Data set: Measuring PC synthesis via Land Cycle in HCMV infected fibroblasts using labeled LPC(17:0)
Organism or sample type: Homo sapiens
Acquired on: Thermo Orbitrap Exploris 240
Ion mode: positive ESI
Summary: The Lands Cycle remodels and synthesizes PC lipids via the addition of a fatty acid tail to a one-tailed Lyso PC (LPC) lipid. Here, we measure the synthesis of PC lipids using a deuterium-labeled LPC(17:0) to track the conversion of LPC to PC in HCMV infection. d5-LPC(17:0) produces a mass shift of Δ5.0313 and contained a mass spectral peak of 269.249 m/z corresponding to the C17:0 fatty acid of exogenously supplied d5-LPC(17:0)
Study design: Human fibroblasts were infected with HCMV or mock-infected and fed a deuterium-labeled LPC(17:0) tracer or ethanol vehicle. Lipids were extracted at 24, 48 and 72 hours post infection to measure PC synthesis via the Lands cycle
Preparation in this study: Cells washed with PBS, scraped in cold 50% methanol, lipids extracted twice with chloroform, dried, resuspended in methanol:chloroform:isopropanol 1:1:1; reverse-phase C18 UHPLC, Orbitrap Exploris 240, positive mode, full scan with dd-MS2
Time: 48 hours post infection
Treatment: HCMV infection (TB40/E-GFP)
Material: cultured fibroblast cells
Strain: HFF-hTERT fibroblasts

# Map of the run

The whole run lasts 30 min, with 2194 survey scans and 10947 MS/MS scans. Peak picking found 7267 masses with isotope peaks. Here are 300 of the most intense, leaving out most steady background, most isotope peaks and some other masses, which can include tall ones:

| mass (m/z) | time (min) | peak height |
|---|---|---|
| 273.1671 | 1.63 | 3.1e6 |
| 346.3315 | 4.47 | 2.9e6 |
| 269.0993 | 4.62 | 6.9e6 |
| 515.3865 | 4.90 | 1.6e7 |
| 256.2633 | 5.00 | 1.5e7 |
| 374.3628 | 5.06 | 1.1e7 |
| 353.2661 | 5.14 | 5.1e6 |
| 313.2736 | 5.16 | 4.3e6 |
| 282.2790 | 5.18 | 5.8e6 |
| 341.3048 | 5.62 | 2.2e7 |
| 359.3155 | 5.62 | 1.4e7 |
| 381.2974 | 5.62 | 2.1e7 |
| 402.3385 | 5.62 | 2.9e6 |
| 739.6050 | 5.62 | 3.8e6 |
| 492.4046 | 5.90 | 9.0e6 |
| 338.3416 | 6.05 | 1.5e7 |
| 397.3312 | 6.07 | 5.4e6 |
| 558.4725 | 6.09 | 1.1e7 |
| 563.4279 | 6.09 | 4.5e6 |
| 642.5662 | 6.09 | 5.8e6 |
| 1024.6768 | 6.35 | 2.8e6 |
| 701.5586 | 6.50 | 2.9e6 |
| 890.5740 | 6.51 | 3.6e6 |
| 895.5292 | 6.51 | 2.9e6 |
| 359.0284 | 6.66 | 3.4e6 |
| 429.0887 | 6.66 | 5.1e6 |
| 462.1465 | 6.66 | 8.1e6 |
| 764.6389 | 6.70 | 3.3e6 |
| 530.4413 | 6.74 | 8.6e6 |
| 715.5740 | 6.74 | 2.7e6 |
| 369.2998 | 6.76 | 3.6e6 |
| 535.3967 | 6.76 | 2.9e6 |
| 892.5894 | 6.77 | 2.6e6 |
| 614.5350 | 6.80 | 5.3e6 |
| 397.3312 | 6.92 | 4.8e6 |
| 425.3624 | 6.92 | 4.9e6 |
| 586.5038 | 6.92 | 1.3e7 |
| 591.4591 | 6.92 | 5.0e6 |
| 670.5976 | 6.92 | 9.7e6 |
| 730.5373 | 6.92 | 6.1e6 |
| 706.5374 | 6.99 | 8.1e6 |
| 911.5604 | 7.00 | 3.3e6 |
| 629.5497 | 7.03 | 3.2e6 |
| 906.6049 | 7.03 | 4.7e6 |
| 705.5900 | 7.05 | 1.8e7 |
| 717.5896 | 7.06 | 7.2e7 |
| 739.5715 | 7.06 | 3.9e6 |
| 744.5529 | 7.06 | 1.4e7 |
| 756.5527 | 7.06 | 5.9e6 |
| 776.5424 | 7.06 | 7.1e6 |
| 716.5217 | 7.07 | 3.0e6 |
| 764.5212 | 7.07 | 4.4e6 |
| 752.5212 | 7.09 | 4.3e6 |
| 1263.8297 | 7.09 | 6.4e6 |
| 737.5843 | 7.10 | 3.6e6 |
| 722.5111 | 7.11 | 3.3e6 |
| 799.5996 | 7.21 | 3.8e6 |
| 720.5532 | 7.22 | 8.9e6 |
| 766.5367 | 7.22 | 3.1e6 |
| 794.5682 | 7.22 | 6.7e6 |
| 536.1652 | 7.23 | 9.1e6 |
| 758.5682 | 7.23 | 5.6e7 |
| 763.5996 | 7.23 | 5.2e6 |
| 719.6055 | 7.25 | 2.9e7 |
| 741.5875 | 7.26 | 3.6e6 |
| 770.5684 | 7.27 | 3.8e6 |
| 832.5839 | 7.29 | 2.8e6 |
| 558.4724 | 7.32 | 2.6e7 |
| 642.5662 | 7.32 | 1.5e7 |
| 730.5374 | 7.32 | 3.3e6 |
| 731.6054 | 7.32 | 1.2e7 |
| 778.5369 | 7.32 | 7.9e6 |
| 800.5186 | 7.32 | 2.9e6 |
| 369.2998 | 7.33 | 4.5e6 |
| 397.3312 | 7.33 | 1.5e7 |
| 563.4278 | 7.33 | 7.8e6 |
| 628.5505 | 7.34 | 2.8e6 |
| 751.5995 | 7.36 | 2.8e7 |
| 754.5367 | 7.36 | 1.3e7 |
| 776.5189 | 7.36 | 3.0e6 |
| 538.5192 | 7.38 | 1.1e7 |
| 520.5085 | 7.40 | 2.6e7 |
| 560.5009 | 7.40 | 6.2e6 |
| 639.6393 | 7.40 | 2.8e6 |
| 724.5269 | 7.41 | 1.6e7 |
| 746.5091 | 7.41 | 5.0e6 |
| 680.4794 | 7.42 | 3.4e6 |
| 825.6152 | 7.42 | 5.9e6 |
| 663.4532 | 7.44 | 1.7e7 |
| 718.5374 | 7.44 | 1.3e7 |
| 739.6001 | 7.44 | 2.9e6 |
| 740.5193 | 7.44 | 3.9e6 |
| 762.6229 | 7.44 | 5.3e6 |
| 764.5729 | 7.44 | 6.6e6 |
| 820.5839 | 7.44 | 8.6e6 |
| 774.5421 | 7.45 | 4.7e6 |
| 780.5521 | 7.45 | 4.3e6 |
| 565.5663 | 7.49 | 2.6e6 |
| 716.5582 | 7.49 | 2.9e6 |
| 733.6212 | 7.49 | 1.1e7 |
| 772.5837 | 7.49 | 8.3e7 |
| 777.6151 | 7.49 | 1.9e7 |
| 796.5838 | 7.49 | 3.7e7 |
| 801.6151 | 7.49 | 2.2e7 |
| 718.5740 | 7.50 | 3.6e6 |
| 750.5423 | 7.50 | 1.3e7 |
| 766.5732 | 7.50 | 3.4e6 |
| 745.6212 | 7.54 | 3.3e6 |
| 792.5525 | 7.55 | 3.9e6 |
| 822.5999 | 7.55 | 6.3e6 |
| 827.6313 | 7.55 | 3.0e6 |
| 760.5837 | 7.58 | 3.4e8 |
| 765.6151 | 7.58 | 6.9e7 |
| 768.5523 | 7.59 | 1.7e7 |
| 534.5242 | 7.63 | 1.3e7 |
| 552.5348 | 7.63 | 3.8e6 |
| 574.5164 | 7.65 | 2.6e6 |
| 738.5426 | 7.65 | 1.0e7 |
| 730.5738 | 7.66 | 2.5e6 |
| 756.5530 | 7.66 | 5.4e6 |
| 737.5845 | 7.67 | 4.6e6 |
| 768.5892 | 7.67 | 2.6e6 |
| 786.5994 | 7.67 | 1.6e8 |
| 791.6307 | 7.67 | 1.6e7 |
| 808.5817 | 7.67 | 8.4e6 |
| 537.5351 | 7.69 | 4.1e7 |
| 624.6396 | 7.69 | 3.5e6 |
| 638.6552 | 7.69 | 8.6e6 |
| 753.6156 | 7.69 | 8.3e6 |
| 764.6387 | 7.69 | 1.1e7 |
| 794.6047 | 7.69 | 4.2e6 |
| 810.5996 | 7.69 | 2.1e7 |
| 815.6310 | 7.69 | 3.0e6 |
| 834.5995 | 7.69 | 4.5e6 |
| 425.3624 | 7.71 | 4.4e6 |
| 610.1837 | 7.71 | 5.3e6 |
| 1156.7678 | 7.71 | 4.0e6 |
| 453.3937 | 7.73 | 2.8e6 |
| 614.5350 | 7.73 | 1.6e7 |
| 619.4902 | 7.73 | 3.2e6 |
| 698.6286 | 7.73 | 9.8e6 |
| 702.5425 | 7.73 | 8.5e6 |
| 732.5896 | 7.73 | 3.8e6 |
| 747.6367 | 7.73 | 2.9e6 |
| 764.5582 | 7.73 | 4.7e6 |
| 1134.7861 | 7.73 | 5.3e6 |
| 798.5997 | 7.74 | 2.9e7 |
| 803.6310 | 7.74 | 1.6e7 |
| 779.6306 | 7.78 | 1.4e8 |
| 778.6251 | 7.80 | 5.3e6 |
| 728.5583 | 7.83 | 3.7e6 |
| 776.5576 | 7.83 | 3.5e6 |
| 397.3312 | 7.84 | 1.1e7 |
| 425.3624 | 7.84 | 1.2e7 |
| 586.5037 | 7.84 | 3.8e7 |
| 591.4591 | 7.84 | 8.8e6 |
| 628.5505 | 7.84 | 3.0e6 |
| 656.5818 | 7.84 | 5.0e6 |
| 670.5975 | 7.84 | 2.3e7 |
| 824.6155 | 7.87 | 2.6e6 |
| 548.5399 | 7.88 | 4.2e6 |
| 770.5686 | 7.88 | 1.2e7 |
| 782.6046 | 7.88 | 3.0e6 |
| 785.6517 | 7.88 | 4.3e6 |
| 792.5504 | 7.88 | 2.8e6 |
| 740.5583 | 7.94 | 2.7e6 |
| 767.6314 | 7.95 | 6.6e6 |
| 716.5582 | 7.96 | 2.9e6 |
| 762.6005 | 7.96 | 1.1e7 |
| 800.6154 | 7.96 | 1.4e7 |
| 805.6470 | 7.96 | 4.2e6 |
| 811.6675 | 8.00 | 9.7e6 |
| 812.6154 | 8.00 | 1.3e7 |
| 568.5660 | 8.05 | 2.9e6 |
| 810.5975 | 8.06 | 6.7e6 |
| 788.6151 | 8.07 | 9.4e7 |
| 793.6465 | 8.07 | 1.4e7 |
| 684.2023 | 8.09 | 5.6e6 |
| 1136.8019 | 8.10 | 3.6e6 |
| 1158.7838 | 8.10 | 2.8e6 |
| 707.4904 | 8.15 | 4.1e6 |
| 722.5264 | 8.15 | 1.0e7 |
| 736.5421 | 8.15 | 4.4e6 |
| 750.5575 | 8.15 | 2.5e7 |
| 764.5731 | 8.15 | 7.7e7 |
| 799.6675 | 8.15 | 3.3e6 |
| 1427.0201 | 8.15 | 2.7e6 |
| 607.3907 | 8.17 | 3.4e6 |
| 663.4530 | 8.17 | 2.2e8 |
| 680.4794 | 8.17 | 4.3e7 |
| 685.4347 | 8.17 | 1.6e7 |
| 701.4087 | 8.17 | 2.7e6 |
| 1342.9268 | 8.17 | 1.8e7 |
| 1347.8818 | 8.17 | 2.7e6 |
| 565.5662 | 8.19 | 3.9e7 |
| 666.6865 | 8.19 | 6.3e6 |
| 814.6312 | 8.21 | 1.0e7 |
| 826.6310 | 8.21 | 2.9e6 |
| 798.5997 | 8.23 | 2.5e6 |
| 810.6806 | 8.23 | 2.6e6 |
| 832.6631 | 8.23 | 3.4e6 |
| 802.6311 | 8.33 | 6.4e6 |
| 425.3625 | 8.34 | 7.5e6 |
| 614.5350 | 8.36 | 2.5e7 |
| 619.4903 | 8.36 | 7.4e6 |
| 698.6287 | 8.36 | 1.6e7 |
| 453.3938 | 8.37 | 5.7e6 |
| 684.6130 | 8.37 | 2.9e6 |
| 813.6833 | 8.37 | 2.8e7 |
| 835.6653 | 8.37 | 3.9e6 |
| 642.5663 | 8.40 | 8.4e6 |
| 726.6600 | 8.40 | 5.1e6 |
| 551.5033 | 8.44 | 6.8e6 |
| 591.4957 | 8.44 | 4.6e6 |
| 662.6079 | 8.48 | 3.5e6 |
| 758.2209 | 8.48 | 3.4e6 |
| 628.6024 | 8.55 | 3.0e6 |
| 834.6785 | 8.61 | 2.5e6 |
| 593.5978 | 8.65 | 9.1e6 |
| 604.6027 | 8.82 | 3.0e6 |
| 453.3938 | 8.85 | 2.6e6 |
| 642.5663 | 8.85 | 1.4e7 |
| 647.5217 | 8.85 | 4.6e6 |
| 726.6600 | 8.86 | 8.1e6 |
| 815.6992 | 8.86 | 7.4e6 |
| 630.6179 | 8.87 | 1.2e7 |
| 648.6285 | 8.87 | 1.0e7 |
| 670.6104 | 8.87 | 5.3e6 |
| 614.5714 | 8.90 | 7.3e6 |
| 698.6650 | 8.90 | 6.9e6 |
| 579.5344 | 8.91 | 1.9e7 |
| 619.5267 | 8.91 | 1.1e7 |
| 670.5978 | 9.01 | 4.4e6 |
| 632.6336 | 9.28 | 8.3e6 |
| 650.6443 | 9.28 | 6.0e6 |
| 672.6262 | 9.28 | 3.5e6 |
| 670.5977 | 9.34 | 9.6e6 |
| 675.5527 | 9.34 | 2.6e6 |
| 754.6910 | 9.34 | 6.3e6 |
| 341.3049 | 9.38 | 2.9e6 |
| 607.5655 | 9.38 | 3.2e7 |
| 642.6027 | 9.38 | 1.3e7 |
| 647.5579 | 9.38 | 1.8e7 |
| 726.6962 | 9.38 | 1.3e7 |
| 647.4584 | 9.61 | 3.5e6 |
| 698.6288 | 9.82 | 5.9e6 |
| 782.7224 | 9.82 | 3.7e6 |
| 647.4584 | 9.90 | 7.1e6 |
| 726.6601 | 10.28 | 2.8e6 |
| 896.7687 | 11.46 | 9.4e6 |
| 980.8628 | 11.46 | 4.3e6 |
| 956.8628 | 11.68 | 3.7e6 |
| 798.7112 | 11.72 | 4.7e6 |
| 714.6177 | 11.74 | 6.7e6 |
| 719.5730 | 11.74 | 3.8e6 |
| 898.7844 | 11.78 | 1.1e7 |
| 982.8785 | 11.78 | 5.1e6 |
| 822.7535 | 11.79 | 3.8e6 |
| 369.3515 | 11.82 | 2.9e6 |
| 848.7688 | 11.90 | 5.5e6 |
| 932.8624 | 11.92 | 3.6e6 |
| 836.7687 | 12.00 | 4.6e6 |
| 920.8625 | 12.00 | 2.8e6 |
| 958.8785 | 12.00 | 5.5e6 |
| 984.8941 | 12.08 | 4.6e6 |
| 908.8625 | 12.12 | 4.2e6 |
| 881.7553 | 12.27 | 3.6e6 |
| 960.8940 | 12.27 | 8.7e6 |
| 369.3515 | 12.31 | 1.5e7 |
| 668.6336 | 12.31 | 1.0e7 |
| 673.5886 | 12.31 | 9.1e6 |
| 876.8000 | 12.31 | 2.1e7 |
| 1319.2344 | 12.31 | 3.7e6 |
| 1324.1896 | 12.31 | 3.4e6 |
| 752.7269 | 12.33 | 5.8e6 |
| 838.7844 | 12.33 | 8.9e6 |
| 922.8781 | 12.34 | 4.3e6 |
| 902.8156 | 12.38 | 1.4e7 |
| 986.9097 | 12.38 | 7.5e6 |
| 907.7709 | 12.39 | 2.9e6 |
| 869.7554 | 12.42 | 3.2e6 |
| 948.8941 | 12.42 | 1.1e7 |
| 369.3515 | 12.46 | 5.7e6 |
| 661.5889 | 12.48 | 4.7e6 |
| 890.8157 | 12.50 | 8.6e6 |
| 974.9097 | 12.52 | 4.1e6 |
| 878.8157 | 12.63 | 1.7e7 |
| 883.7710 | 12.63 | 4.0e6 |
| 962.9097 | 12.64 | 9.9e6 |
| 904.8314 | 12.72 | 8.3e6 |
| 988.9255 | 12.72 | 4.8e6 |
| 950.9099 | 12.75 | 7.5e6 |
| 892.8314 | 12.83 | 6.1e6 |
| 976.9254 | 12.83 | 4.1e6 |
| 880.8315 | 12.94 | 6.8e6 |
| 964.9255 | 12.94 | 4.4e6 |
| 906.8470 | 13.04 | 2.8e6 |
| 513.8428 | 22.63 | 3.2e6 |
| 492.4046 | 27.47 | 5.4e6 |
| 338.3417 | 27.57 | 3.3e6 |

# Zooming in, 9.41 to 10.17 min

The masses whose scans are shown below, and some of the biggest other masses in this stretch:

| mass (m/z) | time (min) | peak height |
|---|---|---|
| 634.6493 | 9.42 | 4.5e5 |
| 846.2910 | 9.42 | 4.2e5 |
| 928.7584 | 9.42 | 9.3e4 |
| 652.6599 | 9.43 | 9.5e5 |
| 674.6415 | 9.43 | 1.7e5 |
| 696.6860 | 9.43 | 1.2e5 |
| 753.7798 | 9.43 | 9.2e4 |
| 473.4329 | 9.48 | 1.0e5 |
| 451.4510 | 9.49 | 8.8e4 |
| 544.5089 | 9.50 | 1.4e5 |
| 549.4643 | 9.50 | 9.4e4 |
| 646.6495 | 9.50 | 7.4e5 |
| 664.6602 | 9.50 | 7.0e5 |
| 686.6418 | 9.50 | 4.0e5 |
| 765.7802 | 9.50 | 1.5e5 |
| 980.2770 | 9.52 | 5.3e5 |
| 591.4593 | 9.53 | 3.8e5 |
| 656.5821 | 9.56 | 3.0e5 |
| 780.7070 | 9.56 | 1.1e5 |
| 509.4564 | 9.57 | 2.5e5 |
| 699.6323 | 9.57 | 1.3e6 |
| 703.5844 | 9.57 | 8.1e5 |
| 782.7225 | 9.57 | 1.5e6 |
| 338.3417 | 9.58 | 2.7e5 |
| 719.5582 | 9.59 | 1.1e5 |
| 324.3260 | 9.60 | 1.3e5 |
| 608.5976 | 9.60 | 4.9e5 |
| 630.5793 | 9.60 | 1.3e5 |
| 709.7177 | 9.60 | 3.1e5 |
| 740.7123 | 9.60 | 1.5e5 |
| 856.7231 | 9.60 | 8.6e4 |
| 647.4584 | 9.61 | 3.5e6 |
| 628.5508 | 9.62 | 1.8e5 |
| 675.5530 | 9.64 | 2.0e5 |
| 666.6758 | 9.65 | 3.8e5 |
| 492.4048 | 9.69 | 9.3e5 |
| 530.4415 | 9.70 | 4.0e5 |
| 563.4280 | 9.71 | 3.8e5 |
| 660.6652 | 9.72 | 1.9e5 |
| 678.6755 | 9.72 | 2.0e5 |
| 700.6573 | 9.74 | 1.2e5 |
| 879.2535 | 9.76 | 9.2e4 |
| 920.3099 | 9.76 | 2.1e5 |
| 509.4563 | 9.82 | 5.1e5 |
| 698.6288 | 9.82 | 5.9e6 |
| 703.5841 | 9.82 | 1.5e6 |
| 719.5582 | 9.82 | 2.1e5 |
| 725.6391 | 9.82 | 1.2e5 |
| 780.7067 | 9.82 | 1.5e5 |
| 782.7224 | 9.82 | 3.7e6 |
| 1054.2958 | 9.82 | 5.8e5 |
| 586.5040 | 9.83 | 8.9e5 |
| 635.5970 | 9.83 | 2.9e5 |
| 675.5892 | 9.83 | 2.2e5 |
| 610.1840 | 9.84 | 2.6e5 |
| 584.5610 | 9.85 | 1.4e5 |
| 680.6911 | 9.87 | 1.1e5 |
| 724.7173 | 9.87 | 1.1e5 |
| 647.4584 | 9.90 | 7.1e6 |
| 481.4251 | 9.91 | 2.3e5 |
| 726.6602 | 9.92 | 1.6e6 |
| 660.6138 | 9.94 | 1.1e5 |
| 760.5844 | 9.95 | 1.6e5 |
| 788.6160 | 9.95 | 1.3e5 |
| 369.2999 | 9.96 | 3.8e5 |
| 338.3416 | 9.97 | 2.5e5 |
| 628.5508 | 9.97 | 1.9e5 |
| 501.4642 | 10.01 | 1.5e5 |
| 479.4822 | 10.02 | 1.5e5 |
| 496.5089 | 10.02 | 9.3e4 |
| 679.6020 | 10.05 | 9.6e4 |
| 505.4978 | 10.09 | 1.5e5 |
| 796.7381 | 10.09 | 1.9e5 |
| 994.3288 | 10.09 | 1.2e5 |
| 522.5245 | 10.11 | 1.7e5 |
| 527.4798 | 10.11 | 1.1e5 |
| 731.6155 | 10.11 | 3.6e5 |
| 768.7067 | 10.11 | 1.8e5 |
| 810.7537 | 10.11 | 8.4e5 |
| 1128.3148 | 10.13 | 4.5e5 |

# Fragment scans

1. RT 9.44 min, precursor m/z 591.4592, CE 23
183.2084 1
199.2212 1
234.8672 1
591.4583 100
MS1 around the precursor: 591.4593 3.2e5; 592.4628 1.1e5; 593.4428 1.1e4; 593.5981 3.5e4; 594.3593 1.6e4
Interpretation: Best ion formula, uncertain: C34H64NaO6+. A better scan would help confirm this.

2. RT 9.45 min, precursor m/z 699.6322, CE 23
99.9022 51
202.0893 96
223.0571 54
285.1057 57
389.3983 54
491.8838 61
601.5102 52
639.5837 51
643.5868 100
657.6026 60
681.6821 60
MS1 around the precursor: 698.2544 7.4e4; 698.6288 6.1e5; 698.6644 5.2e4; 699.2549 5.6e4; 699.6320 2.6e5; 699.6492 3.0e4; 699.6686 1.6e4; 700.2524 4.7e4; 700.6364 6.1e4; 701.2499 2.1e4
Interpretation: Likely inorganic or metal-containing ion. Confidence 0.65.

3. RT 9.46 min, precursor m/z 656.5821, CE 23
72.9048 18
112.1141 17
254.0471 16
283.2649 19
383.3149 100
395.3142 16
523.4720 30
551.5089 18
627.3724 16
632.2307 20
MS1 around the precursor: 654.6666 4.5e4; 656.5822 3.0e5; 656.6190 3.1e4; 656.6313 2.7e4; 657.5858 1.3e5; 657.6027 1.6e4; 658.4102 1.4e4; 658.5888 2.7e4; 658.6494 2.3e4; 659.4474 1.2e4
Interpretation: Assigned product ions: 523.4720 C33H63O4+, 383.3149 C23H43O4+. Likely formula C39H74O6 ([M+NH4]+, ion C39H78NO6+).

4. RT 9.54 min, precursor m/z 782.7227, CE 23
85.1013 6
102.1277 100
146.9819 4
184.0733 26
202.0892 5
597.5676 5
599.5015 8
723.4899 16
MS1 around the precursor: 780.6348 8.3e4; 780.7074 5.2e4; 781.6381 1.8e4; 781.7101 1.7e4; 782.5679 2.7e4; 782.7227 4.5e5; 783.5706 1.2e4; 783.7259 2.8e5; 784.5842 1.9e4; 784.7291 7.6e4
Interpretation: The ion is C48H96NO6+. A better scan would help confirm this. Confidence 0.95.

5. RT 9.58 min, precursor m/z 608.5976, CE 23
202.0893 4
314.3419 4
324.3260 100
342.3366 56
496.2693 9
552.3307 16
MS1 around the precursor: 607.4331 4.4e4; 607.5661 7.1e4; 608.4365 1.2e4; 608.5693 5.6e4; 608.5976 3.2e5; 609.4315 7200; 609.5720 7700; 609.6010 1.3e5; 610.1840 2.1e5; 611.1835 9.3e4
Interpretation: Fragment formulas: 342.3366 C21H44NO2+, 324.3260 C21H42NO+, 314.3419 C20H44NO+. Likely formula C39H77NO3 ([M+H]+, ion C39H78NO3+). Confidence 0.90. Class: Fatty Acyls.
Possible structures for C39H77NO3 [M+H]+ (probability):
  3-(octadecanoylamino)propyl octadecanoate, CCCCCCCCCCCCCCCCCC(=O)NCCCOC(=O)CCCCCCCCCCCCCCCCC 0.13
  2-[methyl(octadecanoyl)amino]ethyl octadecanoate, CCCCCCCCCCCCCCCCCC(=O)OCCN(C)C(=O)CCCCCCCCCCCCCCCCC 0.04
  none of these 0.83

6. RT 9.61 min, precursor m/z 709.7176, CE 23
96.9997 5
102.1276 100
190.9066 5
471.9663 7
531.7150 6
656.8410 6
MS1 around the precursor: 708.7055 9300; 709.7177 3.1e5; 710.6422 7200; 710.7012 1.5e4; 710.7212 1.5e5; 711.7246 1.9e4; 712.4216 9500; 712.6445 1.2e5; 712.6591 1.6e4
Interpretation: Formula candidates: C45H93N2O3+, score 0.21.

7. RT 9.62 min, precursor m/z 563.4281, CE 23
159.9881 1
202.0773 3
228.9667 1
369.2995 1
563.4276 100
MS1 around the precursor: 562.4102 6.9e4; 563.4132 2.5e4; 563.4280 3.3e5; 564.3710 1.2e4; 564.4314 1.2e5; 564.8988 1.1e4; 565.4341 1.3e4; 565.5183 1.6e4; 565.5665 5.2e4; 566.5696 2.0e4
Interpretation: The ion is C32H60NaO6+. This ion alone may not settle the call.

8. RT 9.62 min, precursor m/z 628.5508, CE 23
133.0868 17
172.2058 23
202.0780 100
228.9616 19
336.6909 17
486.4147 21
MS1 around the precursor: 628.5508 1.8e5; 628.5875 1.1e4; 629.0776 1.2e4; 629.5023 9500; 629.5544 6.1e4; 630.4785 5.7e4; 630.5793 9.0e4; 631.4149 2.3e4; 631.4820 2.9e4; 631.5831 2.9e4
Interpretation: Fragment formulas: 486.4147 C28H56NO5+, 172.2058 C11H26N+. Best ion formula, uncertain: C37H74NO6+.

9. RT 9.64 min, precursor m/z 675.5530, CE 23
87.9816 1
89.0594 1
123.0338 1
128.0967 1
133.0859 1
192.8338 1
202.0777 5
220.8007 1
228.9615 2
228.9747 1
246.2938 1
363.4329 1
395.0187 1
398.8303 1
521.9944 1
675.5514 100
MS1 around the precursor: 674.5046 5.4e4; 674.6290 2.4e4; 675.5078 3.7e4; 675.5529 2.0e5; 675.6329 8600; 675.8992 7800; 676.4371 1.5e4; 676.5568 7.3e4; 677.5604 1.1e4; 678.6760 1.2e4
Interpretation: The ion is C40H76NaO6+. This ion alone may not settle the call.

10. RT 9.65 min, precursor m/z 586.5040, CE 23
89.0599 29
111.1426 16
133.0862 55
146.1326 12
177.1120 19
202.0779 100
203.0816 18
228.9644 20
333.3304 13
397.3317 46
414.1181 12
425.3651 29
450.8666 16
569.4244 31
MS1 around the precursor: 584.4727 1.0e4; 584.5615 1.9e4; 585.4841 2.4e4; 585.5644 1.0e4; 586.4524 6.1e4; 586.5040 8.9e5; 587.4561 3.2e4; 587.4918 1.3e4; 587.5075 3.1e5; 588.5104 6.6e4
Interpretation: The ion is C34H68NO6+. A better scan would help confirm this.

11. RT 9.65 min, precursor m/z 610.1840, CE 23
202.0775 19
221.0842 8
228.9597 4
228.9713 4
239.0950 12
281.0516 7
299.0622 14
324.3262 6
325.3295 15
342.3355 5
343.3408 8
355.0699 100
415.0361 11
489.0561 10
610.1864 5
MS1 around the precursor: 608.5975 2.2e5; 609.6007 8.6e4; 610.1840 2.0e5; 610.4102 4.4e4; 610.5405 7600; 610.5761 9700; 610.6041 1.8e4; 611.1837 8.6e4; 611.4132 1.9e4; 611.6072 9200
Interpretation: Likely siloxane background ion. Confidence 0.95.

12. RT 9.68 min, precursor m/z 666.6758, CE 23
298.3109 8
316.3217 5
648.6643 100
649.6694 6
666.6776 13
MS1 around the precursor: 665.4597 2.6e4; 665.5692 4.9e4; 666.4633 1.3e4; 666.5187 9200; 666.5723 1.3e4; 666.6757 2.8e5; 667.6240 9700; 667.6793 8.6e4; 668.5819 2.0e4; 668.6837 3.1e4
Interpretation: Fragment formulas: 648.6643 C43H86NO2+, 316.3217 C19H42NO2+, 298.3109 C19H40NO+. A weak lead: Cer 43:0;O2, C43H87NO3, [M+H]+. Confidence 0.62.

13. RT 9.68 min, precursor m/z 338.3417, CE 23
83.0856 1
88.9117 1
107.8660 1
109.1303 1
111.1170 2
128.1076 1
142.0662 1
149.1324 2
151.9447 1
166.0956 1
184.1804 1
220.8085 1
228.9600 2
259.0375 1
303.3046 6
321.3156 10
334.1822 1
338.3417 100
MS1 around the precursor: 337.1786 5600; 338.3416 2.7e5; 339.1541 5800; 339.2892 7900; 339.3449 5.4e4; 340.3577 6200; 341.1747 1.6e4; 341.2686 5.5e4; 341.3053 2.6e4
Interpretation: Likely formula C22H43NO ([M+H]+, ion C22H44NO+). Confidence 0.87.

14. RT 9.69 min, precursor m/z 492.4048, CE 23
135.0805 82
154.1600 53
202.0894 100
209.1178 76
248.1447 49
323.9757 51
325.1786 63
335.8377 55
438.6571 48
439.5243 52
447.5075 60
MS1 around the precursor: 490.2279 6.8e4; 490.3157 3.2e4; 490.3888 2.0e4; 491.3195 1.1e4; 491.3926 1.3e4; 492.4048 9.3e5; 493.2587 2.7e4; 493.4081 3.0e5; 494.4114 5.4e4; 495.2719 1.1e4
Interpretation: Best ion formula, uncertain: C30H54NO4+. A better scan would help confirm this. Some main peaks are unassigned, so the spectrum may be mixed.

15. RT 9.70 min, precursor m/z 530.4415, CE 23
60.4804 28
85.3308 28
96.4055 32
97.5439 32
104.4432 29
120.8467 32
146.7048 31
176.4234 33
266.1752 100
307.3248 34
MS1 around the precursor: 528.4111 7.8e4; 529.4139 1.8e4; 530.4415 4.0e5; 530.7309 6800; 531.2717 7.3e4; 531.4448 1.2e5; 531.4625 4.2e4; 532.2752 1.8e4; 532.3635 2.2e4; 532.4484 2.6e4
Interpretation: The ion is C30H60NO6+. A better scan would help confirm this. Some main peaks are unassigned, so the spectrum may be mixed.

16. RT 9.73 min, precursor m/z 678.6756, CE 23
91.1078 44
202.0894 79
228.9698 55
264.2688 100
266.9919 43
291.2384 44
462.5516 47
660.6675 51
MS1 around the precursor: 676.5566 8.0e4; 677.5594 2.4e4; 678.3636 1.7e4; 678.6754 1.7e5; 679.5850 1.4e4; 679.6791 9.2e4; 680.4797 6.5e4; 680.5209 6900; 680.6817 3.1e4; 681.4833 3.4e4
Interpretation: Probably Cer 44:0;O3, C44H89NO4, as [M+H-H2O]+. Some main peaks are unassigned, so the spectrum may be mixed.

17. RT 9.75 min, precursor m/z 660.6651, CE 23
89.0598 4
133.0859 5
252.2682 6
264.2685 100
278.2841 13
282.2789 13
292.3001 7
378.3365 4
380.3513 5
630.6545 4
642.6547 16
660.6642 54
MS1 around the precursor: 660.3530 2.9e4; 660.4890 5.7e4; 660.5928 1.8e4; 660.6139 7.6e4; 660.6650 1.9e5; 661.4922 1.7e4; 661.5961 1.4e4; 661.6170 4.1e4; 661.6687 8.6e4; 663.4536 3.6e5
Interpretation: Elutes with scan 16, and together they fit one molecule, C44H89NO4, as [M+H-H2O]+ there and [M+H-2H2O]+ here. That would make the ion C44H86NO2+.

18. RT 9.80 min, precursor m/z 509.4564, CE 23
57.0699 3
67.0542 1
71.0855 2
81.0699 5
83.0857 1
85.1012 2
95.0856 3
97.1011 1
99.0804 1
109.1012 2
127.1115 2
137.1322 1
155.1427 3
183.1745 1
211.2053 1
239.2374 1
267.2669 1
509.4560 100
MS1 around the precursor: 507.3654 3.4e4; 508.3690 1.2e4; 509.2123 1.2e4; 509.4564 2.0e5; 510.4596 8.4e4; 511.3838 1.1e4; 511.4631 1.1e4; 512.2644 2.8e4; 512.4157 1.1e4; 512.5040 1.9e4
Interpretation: Fragments: 155.1427 C10H19O+, 81.0699 C6H9+. The ion is C32H61O4+. Confidence 0.99. Class: Glycerolipids. May be an in-source fragment.

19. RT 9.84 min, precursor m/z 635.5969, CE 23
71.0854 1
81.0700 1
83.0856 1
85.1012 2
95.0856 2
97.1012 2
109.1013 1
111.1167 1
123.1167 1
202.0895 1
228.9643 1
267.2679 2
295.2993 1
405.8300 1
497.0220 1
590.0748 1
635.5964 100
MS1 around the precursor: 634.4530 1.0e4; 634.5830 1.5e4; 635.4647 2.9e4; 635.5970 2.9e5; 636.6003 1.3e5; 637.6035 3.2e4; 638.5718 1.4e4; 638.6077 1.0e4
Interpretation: Best ion formula, uncertain: C41H79O4+. A better scan would help confirm this. Confidence 0.80.

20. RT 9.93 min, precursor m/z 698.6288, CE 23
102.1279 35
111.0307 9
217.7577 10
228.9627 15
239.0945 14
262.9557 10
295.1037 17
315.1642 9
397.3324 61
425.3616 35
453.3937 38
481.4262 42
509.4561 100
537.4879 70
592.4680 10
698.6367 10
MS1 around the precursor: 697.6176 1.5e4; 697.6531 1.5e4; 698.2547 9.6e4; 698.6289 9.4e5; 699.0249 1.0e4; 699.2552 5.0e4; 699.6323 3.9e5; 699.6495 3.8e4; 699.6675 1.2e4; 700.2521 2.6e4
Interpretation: Assigned product ions: 537.4879 C34H65O4+, 509.4561 C32H61O4+, 397.3324 C24H45O4+. The ion is C42H84NO6+. Confidence 0.99. Class: Glycerolipids.

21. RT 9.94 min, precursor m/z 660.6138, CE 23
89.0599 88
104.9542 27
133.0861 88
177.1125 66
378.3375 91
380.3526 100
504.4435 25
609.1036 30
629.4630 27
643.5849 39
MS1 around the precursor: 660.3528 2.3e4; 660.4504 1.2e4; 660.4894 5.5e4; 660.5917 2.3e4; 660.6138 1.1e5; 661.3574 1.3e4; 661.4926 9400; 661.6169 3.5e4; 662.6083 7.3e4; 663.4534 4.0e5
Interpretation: Likely inorganic or metal-containing ion. A better scan would help confirm this. Confidence 0.78. The spectrum may be mixed.

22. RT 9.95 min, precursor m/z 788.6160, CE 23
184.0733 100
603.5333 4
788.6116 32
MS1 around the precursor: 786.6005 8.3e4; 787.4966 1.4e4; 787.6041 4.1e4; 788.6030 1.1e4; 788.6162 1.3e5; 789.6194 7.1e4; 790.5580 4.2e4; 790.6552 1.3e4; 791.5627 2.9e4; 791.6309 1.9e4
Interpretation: Assigned ions: 603.5333 C39H71O4+, 184.0733 C5H15NO4P+. Level 3: PC 36:1 | C44H86NO8P | [M+H]+.

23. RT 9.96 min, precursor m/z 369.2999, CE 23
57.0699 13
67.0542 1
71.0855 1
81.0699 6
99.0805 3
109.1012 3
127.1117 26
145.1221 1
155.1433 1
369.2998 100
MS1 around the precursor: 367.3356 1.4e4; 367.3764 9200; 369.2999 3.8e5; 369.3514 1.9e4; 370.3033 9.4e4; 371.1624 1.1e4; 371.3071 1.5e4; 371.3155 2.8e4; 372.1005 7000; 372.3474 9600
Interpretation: Fragments: 127.1117 C8H15O+, 109.1012 C8H13+, 99.0805 C6H11O+, 81.0699 C6H9+, 67.0542 C5H7+, 57.0699 C4H9+. The ion is C22H41O4+. Confidence 1.00. Class: Fatty Acyls.

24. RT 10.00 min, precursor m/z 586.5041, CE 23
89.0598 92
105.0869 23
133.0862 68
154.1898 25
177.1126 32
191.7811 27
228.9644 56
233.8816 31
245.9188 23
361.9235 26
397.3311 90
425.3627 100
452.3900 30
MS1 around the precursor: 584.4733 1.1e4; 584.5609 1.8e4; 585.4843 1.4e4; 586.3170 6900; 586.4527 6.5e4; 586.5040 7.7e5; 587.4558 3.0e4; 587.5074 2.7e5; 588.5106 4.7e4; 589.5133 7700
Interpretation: Fragment formulas: 425.3627 C26H49O4+, 397.3311 C24H45O4+. Best ion formula, uncertain: C34H68NO6+.

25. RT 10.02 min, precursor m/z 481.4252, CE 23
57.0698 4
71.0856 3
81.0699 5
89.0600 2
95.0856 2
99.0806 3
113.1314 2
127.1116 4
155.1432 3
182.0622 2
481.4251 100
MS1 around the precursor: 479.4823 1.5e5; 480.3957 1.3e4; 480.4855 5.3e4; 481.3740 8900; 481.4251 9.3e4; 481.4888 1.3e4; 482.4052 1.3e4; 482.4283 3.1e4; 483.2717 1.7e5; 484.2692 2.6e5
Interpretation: The ion is C30H57O4+. May be an in-source fragment. Confidence 0.95.

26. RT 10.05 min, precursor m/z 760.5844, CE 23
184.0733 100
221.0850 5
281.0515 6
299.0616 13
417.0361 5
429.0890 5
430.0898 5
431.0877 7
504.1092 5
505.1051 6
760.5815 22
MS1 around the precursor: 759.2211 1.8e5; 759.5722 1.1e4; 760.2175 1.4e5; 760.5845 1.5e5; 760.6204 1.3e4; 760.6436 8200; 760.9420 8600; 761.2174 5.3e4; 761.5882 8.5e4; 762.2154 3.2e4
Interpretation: Likely formula C42H82NO8P ([M+H]+, ion C42H83NO8P+). Confidence 0.94.

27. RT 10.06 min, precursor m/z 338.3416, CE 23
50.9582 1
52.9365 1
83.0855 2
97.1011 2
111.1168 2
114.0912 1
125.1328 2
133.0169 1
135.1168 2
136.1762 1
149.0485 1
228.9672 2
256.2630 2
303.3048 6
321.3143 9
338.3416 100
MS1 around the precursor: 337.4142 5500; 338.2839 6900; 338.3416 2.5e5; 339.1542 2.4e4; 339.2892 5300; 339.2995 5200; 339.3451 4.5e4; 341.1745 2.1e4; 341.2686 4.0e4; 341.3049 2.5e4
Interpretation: Fragment formulas: 321.3143 C22H41O+, 303.3048 C22H39+, 256.2630 C16H34NO+, 111.1168 C8H15+, 97.1011 C7H13+, 83.0855 C6H11+. A weak lead: FA 22:1 amide, C22H43NO, [M+H]+. Confidence 0.68.

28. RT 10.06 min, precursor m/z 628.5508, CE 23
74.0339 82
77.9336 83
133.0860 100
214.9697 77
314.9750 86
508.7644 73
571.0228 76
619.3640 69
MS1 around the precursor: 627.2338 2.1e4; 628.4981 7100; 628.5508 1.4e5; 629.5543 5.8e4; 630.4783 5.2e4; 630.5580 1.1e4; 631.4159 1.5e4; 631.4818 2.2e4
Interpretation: Best ion formula, uncertain: C37H74NO6+. Some main peaks are unassigned, so the spectrum may be mixed.

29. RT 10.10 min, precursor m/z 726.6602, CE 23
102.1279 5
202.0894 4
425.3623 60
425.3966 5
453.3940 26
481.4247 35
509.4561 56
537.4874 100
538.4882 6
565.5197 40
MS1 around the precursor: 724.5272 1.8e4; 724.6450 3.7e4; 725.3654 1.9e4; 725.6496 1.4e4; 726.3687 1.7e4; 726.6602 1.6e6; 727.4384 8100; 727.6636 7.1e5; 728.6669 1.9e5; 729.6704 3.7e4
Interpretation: Peaks explained: 537.4874 C34H65O4+, 425.3623 C26H49O4+. The ion is C44H88NO6+. Confidence 0.99. Class: Glycerolipids.

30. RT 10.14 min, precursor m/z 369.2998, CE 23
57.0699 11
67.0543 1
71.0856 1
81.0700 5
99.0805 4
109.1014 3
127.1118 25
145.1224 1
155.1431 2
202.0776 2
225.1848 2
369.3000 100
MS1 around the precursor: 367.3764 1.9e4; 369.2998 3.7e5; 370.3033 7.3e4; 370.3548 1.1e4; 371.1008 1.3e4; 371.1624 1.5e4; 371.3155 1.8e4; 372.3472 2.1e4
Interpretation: Assigned product ions: 127.1118 C8H15O+, 57.0699 C4H9+. The ion is C22H41O4+. Confidence 1.00.

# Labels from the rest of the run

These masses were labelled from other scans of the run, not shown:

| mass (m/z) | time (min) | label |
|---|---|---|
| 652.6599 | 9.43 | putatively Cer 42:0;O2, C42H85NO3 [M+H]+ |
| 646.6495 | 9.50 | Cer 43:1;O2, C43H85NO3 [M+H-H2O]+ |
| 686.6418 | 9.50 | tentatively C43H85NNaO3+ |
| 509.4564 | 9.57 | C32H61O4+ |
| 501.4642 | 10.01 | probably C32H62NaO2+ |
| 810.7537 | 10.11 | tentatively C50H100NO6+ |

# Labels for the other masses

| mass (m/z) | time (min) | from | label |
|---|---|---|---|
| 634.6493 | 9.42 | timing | probably [M+H-H2O]+ of the molecule that gives 652.6599 (putatively Cer 42:0;O2) |
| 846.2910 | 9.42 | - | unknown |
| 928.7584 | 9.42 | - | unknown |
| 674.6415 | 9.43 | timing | probably [M+Na]+ of the molecule that gives 652.6599 (putatively Cer 42:0;O2) |
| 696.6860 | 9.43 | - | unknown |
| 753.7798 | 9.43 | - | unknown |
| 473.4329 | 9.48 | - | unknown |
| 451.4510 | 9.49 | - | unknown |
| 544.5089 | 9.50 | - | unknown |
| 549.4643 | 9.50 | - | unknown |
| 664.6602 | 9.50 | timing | probably [M+H]+ of the molecule that gives 646.6495 (Cer 43:1;O2) |
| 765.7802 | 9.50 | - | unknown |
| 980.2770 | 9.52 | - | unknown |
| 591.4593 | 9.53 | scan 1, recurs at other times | tentatively C34H64NaO6+ (perhaps background, or a peak's tail) |
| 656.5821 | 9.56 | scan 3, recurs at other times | probably C39H74O6 [M+NH4]+ (perhaps background, or a peak's tail) |
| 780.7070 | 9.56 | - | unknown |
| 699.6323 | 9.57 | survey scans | probably an isotope peak of 698.6289 |
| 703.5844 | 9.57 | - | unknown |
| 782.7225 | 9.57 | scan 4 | probably C48H96NO6+ |
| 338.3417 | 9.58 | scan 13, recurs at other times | probably C22H43NO [M+H]+ (perhaps background, or a peak's tail) |
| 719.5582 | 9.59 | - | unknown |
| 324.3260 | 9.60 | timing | probably an in-source fragment of the molecule that gives 608.5976 (C39H77NO3) |
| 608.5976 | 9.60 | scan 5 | probably C39H77NO3 [M+H]+ |
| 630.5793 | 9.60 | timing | probably [M+Na]+ of the molecule that gives 608.5976 (C39H77NO3) |
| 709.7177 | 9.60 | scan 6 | unknown |
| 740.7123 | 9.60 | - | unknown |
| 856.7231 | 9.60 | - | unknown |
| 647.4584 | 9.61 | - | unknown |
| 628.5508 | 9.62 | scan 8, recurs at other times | tentatively C37H74NO6+ (perhaps background, or a peak's tail) |
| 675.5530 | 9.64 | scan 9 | probably C40H76NaO6+ |
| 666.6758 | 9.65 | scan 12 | tentatively Cer 43:0;O2, C43H87NO3 [M+H]+ |
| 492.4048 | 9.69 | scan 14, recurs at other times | tentatively C30H54NO4+ (the spectrum may be mixed) (perhaps background, or a peak's tail) |
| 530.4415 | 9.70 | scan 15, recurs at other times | probably C30H60NO6+ (the spectrum may be mixed) (perhaps background, or a peak's tail) |
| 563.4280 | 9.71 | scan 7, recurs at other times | probably C32H60NaO6+ (perhaps background, or a peak's tail) |
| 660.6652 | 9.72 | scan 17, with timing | probably [M+H-2H2O]+ of the molecule that gives 678.6755 (likely Cer 44:0;O3) |
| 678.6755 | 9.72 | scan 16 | likely Cer 44:0;O3, C44H89NO4 [M+H-H2O]+ (the spectrum may be mixed) |
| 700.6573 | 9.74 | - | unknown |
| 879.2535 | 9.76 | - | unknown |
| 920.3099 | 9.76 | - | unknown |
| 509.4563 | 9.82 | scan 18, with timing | C32H61O4+, probably an in-source fragment of the molecule that gives 698.6288 (C42H80O6) |
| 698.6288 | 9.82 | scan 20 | C42H84NO6+, which with 703.5841, 719.5582 and 509.4563 fits [M+NH4]+ of C42H80O6 |
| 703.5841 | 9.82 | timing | probably [M+Na]+ of the molecule that gives 698.6288 (C42H80O6) |
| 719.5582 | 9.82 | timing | probably [M+K]+ of the molecule that gives 698.6288 (C42H80O6) |
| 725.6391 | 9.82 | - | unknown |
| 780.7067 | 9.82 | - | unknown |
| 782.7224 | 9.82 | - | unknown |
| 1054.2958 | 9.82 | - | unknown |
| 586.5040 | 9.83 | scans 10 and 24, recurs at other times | probably C34H68NO6+ (perhaps background, or a peak's tail) |
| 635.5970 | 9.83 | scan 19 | tentatively C41H79O4+ |
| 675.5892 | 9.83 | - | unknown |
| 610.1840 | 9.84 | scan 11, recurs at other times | probably a siloxane background ion (perhaps background, or a peak's tail) |
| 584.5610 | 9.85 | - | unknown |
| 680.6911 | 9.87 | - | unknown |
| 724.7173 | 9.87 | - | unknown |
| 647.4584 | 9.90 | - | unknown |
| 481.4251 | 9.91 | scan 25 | probably C30H57O4+ |
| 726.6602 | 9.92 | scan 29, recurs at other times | C44H88NO6+ (perhaps background, or a peak's tail) |
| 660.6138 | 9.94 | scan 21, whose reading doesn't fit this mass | unknown |
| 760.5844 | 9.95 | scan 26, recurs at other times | probably C42H82NO8P [M+H]+ (perhaps background, or a peak's tail) |
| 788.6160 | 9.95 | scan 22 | PC 36:1, C44H86NO8P [M+H]+ |
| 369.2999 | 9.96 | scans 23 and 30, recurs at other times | C22H41O4+ (perhaps background, or a peak's tail) |
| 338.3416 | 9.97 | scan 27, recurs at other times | tentatively FA 22:1 amide, C22H43NO [M+H]+, usually a lab contaminant (perhaps background, or a peak's tail) |
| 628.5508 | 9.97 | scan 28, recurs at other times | tentatively C37H74NO6+ (the spectrum may be mixed) (perhaps background, or a peak's tail) |
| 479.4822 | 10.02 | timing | probably [M+H]+ of the molecule that gives 501.4642 (C32H62O2) |
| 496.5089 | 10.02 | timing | probably [M+NH4]+ of the molecule that gives 501.4642 (C32H62O2) |
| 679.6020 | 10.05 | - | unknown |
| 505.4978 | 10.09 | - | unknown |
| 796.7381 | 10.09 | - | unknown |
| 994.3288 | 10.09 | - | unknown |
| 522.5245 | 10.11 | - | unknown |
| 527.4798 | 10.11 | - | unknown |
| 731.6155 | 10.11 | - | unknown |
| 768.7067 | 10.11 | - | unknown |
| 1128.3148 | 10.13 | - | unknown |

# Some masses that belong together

- At 9.43 min, 3 masses probably come from one molecule, putatively Cer 42:0;O2 (C42H85NO3): 652.6599 [M+H]+, 674.6415 [M+Na]+ and 634.6493 [M+H-H2O]+.
- At 9.50 min, 2 masses probably come from one molecule, Cer 43:1;O2 (C43H85NO3): 646.6495 [M+H-H2O]+ and 664.6602 [M+H]+.
- At 9.60 min, 3 masses probably come from one molecule, C39H77NO3: 608.5976 [M+H]+, 630.5793 [M+Na]+ and 324.3260 fragment.
- At 9.72 min, 2 masses probably come from one molecule, likely Cer 44:0;O3 (C44H89NO4): 678.6755 [M+H-H2O]+ and 660.6652 [M+H-2H2O]+.
- At 9.82 min, 4 masses probably come from one molecule, C42H80O6: 698.6288 [M+NH4]+, 703.5841 [M+Na]+, 719.5582 [M+K]+ and 509.4563 fragment.
- At 10.01 min, 3 masses probably come from one molecule, C32H62O2: 501.4642 [M+Na]+, 479.4822 [M+H]+ and 496.5089 [M+NH4]+.